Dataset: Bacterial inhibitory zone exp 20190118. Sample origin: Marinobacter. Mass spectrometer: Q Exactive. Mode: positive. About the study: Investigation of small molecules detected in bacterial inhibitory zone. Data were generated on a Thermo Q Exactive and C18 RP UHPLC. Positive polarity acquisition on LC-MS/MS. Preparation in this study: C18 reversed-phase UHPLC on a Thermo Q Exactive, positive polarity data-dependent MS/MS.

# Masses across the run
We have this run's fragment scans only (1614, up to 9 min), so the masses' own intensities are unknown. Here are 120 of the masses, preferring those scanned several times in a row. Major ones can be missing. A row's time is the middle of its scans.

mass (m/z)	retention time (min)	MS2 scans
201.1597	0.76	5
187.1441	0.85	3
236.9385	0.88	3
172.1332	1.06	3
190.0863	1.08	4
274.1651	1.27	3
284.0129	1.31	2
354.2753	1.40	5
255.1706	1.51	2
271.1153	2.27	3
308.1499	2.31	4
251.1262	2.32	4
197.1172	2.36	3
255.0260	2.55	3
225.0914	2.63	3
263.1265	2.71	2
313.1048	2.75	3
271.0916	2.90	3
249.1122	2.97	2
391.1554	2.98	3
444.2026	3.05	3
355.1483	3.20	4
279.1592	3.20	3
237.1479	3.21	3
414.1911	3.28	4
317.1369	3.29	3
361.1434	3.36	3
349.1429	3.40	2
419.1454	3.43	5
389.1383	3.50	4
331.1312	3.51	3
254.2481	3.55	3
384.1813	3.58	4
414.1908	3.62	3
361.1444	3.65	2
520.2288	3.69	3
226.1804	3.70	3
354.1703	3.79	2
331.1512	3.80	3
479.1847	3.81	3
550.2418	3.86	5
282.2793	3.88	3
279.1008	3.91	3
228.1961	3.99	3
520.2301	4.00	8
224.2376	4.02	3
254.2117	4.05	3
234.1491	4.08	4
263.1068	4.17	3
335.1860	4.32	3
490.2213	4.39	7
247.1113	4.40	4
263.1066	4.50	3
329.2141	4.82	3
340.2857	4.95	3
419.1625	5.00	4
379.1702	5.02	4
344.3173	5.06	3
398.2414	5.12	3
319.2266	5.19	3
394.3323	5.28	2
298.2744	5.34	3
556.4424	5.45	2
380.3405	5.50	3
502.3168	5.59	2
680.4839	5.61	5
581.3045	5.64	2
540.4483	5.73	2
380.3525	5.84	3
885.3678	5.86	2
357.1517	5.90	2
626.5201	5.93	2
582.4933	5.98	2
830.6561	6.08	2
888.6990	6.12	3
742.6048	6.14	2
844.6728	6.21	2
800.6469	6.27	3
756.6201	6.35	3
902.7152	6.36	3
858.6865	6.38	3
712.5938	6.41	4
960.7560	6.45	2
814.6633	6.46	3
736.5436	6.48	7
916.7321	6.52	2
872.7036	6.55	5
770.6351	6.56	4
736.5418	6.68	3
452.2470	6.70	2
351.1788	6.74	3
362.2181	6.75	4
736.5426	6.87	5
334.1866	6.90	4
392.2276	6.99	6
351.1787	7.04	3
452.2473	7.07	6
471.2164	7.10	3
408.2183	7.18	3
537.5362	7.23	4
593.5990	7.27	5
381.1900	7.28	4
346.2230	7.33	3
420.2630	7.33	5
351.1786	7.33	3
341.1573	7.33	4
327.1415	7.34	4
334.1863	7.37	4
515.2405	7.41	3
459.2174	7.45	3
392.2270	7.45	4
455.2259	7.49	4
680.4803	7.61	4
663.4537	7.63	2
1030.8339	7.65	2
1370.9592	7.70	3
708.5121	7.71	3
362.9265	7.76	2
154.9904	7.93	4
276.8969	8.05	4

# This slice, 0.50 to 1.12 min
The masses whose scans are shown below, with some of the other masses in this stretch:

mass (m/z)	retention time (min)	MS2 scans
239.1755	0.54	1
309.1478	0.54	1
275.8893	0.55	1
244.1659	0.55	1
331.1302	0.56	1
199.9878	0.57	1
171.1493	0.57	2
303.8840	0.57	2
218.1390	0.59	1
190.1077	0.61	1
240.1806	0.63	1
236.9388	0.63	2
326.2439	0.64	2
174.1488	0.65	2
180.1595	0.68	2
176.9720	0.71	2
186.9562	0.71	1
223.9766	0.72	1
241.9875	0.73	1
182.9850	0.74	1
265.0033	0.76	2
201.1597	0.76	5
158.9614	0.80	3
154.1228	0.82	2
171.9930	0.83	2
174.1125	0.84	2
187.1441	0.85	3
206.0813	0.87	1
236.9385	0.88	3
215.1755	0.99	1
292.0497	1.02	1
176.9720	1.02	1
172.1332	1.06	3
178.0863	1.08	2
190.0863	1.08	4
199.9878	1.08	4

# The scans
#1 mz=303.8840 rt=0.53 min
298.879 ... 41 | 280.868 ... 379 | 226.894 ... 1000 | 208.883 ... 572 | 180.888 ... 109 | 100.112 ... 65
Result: Likely inorganic or metal-containing ion. (p = 0.80)

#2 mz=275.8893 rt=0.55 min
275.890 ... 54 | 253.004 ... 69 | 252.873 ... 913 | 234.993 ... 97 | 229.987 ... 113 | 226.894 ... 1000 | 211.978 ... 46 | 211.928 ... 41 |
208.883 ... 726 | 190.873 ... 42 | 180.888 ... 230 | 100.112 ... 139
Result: Likely inorganic or metal-containing ion. (p = 0.80)

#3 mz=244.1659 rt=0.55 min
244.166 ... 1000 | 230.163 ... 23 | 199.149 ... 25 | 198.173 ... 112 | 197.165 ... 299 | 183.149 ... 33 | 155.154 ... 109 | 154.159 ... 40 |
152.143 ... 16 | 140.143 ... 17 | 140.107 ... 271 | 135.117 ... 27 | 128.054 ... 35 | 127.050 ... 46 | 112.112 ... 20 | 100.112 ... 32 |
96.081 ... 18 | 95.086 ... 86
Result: Fragments with one fitting formula: 155.154 C9H19N2+, 154.159 C10H20N+, 152.143 C10H18N+, 140.143 C9H18N+, 135.117 C10H15+, 127.050 C5H7N2O2+, 112.112 C7H14N+, 100.112 C6H14N+, 96.081 C6H10N+, 95.086 C7H11+. Tentative formulas, best first: C11H22N3O3+ 0.18.

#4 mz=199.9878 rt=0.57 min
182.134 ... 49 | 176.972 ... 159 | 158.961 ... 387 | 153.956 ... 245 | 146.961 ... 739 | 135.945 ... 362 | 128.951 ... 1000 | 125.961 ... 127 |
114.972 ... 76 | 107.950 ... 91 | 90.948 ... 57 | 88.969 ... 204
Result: Likely inorganic or metal-containing ion. (p = 0.80)

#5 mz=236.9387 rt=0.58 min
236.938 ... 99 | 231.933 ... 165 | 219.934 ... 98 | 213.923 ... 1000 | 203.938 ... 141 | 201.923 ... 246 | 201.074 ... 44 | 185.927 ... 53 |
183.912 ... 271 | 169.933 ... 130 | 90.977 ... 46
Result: Likely inorganic or metal-containing ion. (p = 0.80)

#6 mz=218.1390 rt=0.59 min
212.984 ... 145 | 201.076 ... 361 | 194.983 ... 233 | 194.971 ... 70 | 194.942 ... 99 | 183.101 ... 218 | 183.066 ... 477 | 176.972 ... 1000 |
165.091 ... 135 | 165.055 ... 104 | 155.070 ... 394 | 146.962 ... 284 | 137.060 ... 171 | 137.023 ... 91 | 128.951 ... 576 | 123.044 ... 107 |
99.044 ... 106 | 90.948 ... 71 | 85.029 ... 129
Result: Tentative composition C10H20NO4+.

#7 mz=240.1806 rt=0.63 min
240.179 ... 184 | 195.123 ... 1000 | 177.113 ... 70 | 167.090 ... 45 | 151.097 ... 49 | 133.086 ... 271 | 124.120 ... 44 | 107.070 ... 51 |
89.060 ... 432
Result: [M+NH4]+ of C10H22O5, probably 3,6,9,12-Tetraoxatetradecan-1-ol, CCOCCOCCOCCOCCO. (p = 0.72).
Possible structures for C10H22O5 [M+NH4]+ (probability): 3,6,9,12-Tetraoxatetradecan-1-ol, CCOCCOCCOCCOCCO: 72%; none of these: 28%
Assigned peaks: 240.179 = C10H26NO5+ (precursor); 195.123 = C8H19O5+; 177.113 = C8H17O4+; 151.097 = C6H15O4+ from *OCCOCCOCCO; 107.070 = C4H11O3+ from *OCCOCCO; 89.060 = C4H9O2+

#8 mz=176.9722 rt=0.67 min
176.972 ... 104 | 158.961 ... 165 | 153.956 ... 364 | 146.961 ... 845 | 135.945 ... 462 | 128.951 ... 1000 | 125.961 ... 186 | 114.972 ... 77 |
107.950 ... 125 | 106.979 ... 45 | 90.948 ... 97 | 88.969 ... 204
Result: Likely inorganic or metal-containing ion. (p = 0.80)

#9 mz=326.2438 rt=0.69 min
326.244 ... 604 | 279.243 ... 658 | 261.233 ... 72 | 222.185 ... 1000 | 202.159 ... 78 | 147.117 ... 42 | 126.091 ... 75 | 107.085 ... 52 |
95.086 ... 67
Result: Tentative formulas, best first: C17H32N3O3+ 0.65. If right, neutral C17H31N3O3, [M+H]+. Under C17H32N3O3+: assigned ions: 222.185 C14H24NO+, 202.159 C14H20N+, 147.117 C11H15+, 126.091 C7H12NO+, 107.085 C8H11+, 95.086 C7H11+.

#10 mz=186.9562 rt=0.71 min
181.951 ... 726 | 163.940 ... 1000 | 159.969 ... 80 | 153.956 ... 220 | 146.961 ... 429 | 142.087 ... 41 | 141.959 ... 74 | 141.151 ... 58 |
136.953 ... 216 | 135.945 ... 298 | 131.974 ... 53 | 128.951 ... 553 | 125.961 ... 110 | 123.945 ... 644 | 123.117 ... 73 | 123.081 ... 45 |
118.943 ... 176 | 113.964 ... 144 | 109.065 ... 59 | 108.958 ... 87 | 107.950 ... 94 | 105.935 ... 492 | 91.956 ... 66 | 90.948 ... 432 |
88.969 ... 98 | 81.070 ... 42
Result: Likely inorganic or metal-containing ion. (p = 0.80)

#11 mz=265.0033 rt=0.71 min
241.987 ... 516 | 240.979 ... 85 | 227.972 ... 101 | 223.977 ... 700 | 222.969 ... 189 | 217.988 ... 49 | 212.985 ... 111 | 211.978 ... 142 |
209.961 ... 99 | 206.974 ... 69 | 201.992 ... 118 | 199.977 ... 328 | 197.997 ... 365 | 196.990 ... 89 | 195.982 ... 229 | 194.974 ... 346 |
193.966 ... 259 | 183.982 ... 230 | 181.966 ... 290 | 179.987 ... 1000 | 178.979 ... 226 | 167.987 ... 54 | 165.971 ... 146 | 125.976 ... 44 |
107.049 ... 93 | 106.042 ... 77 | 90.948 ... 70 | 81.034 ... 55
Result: Likely inorganic or metal-containing ion. (p = 0.80)

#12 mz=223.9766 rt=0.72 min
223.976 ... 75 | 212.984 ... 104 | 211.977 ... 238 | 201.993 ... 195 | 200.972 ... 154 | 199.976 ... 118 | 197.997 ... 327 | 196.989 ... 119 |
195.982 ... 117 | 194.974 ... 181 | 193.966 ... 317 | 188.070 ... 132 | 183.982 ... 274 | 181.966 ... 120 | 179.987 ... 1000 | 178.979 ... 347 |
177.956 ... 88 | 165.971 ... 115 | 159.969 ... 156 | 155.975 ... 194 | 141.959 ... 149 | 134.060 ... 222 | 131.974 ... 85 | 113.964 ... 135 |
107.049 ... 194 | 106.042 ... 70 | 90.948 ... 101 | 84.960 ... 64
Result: Likely inorganic or metal-containing ion. (p = 0.80)

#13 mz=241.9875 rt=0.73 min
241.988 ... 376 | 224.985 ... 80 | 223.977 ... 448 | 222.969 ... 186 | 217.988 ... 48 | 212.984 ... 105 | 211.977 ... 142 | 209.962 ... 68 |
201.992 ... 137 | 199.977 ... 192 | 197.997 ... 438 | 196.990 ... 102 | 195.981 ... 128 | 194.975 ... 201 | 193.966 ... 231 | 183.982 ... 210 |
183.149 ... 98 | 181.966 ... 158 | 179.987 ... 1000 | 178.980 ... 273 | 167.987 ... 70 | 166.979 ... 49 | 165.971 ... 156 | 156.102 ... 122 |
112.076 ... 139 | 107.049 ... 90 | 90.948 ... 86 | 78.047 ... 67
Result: Likely inorganic or metal-containing ion. (p = 0.80)

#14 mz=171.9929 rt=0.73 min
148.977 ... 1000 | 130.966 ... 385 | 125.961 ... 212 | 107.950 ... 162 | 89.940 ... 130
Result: Likely inorganic or metal-containing ion. (p = 0.80)

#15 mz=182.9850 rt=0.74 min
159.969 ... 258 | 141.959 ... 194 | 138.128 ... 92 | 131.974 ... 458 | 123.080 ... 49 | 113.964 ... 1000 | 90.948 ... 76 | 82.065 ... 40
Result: Likely inorganic or metal-containing ion. (p = 0.80)

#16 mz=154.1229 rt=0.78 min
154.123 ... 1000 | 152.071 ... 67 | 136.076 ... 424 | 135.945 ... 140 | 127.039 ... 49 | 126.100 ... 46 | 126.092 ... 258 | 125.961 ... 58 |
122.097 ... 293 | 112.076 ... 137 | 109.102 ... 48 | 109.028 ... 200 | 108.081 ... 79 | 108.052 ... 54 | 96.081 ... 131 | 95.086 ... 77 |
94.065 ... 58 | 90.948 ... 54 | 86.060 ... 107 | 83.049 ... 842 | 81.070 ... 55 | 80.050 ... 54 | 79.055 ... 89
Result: C9H16NO+; most likely C9H15NO as [M+H]+. No structure assigned. (p = 0.74).
Assigned peaks: 154.123 = C9H16NO+ (precursor); 126.092 = C7H12NO+; 122.097 = C8H12N+; 112.076 = C6H10NO+; 109.102 = C8H13+; 108.081 = C7H10N+; 96.081 = C6H10N+; 95.086 = C7H11+; 94.065 = C6H8N+; 86.060 = C4H8NO+; 83.049 = C5H7O+; 81.070 = C6H9+; 80.050 = C5H6N+; 79.055 = C6H7+

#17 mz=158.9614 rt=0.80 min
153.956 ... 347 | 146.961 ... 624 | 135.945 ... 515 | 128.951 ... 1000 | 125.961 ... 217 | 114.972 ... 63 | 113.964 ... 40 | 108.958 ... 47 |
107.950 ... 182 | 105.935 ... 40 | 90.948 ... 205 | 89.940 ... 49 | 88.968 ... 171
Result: Likely salt cluster ion. (p = 0.80)

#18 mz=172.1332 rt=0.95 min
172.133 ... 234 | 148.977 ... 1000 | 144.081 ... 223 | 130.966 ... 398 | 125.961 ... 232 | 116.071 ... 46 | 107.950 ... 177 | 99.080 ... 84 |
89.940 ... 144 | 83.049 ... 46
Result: Composition C9H18NO2+; not identified further. Some main peaks are unassigned, so the spectrum may be mixed.

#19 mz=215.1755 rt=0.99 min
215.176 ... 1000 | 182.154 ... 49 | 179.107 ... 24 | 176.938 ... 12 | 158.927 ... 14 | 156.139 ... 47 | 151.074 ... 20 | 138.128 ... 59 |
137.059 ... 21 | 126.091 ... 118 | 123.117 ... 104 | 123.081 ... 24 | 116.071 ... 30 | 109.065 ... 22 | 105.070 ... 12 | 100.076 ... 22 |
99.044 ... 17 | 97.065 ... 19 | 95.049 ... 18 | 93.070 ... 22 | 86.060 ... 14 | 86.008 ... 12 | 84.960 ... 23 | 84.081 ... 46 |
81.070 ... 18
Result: Tentatively N-(1-hydroxy-2,2,6,6-tetramethylpiperidin-4-yl)acetamide, CC(=O)NC1CC(C)(C)N(O)C(C)(C)C1 (C11H22N2O2, [M+H]+). (p = 0.58).
Possible structures for C11H22N2O2 [M+H]+ (probability): N-(1-hydroxy-2,2,6,6-tetramethylpiperidin-4-yl)acetamide, CC(=O)NC1CC(C)(C)N(O)C(C)(C)C1: 58%; N-(1-hydroxy-2,2,6,6-tetramethylpiperidin-3-yl)acetamide, CC(=O)NC1CCC(C)(C)N(O)C1(C)C: 3%; N-(1-hydroxy-2,2,5,6-tetramethylpiperidin-4-yl)acetamide, CC(=O)NC1CC(C)(C)N(O)C(C)C1C: 3%; none of these: 36%
Assigned peaks: 215.176 = C11H23N2O2+ (precursor); 156.139 = C9H18NO+; 138.128 = C9H16N+; 126.091 = C7H12NO+; 123.117 = C9H15+; 123.081 = C8H11O+; 116.071 = C5H10NO2+; 109.065 = C7H9O+; 105.070 = C8H9+; 100.076 = C5H10NO+; 99.044 = C5H7O2+; 97.065 = C6H9O+; 95.049 = C6H7O+; 93.070 = C7H9+; 86.060 = C4H8NO+; 84.081 = C5H10N+; 81.070 = C6H9+

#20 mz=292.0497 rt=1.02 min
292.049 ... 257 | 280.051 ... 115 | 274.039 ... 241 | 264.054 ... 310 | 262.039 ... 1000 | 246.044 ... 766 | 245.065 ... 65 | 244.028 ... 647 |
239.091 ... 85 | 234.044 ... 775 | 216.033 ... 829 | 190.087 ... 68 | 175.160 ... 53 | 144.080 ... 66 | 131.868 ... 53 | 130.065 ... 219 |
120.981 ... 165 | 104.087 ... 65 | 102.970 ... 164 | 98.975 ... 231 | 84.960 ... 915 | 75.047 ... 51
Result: Precursor loses H2O to 274.039, CO to 264.054, CH2O to 262.039, CH2O2 to 246.044. Fragments with one fitting formula: 130.065 C9H8N+. Tentative formulas, best first: C11H16ClNO4P+ 0.22.

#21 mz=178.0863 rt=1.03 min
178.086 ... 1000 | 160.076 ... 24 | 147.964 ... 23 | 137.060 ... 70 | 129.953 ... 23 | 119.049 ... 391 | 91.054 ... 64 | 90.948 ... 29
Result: Tentative composition C10H12NO2+. The call may need more than this one scan. (p = 0.55).
Assigned peaks: 178.086 = C10H12NO2+ (precursor); 160.076 = C10H10NO+; 137.060 = C8H9O2+; 119.049 = C8H7O+; 91.054 = C7H7+

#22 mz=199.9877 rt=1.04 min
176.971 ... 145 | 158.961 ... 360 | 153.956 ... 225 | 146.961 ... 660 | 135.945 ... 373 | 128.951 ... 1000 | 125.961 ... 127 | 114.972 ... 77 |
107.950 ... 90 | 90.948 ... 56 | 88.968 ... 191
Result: Likely inorganic or metal-containing ion. (p = 0.80)

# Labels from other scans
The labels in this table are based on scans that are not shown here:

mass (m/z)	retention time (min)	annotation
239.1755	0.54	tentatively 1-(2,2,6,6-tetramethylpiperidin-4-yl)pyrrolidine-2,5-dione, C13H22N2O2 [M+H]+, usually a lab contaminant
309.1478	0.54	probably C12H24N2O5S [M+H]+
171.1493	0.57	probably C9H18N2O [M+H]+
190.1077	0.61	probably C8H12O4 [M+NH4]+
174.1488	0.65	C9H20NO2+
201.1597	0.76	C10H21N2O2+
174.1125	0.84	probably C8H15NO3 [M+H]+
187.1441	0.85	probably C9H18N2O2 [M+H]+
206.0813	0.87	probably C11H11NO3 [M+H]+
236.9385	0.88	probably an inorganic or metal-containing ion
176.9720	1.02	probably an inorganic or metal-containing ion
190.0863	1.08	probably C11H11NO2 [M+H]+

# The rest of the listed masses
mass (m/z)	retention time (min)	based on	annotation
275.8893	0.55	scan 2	probably an inorganic or metal-containing ion
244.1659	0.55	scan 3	not assigned
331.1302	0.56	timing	probably [M+Na]+ of the molecule that gives 309.1478 (C12H24N2O5S)
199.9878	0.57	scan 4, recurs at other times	probably an inorganic or metal-containing ion (perhaps background, or a peak's tail)
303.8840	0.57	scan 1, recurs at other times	probably an inorganic or metal-containing ion (perhaps background, or a peak's tail)
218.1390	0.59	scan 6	tentatively C10H20NO4+
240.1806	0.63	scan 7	likely 3,6,9,12-Tetraoxatetradecan-1-ol, C10H22O5 [M+NH4]+, usually a lab contaminant
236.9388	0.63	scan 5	probably an inorganic or metal-containing ion
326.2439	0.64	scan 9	not assigned
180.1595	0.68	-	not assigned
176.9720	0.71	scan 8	probably an inorganic or metal-containing ion
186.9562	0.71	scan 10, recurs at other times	probably an inorganic or metal-containing ion (perhaps background, or a peak's tail)
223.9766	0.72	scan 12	probably an inorganic or metal-containing ion
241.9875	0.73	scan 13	probably an inorganic or metal-containing ion
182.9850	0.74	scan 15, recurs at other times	probably an inorganic or metal-containing ion (perhaps background, or a peak's tail)
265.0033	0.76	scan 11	probably an inorganic or metal-containing ion
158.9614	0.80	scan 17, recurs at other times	probably a salt cluster ion (perhaps background, or a peak's tail)
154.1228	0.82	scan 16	probably C9H15NO [M+H]+
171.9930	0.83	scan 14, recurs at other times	probably an inorganic or metal-containing ion (perhaps background, or a peak's tail)
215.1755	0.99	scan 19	tentatively N-(1-hydroxy-2,2,6,6-tetramethylpiperidin-4-yl)acetamide, C11H22N2O2 [M+H]+, usually a lab contaminant
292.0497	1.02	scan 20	not assigned
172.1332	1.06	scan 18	probably C9H18NO2+ (the spectrum may be mixed)
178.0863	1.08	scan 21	tentatively C10H12NO2+
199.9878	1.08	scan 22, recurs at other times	probably an inorganic or metal-containing ion (perhaps background, or a peak's tail)

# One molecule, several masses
- At 0.54 min, 2 masses probably come from one molecule, C12H24N2O5S: 309.1478 [M+H]+ and 331.1302 [M+Na]+.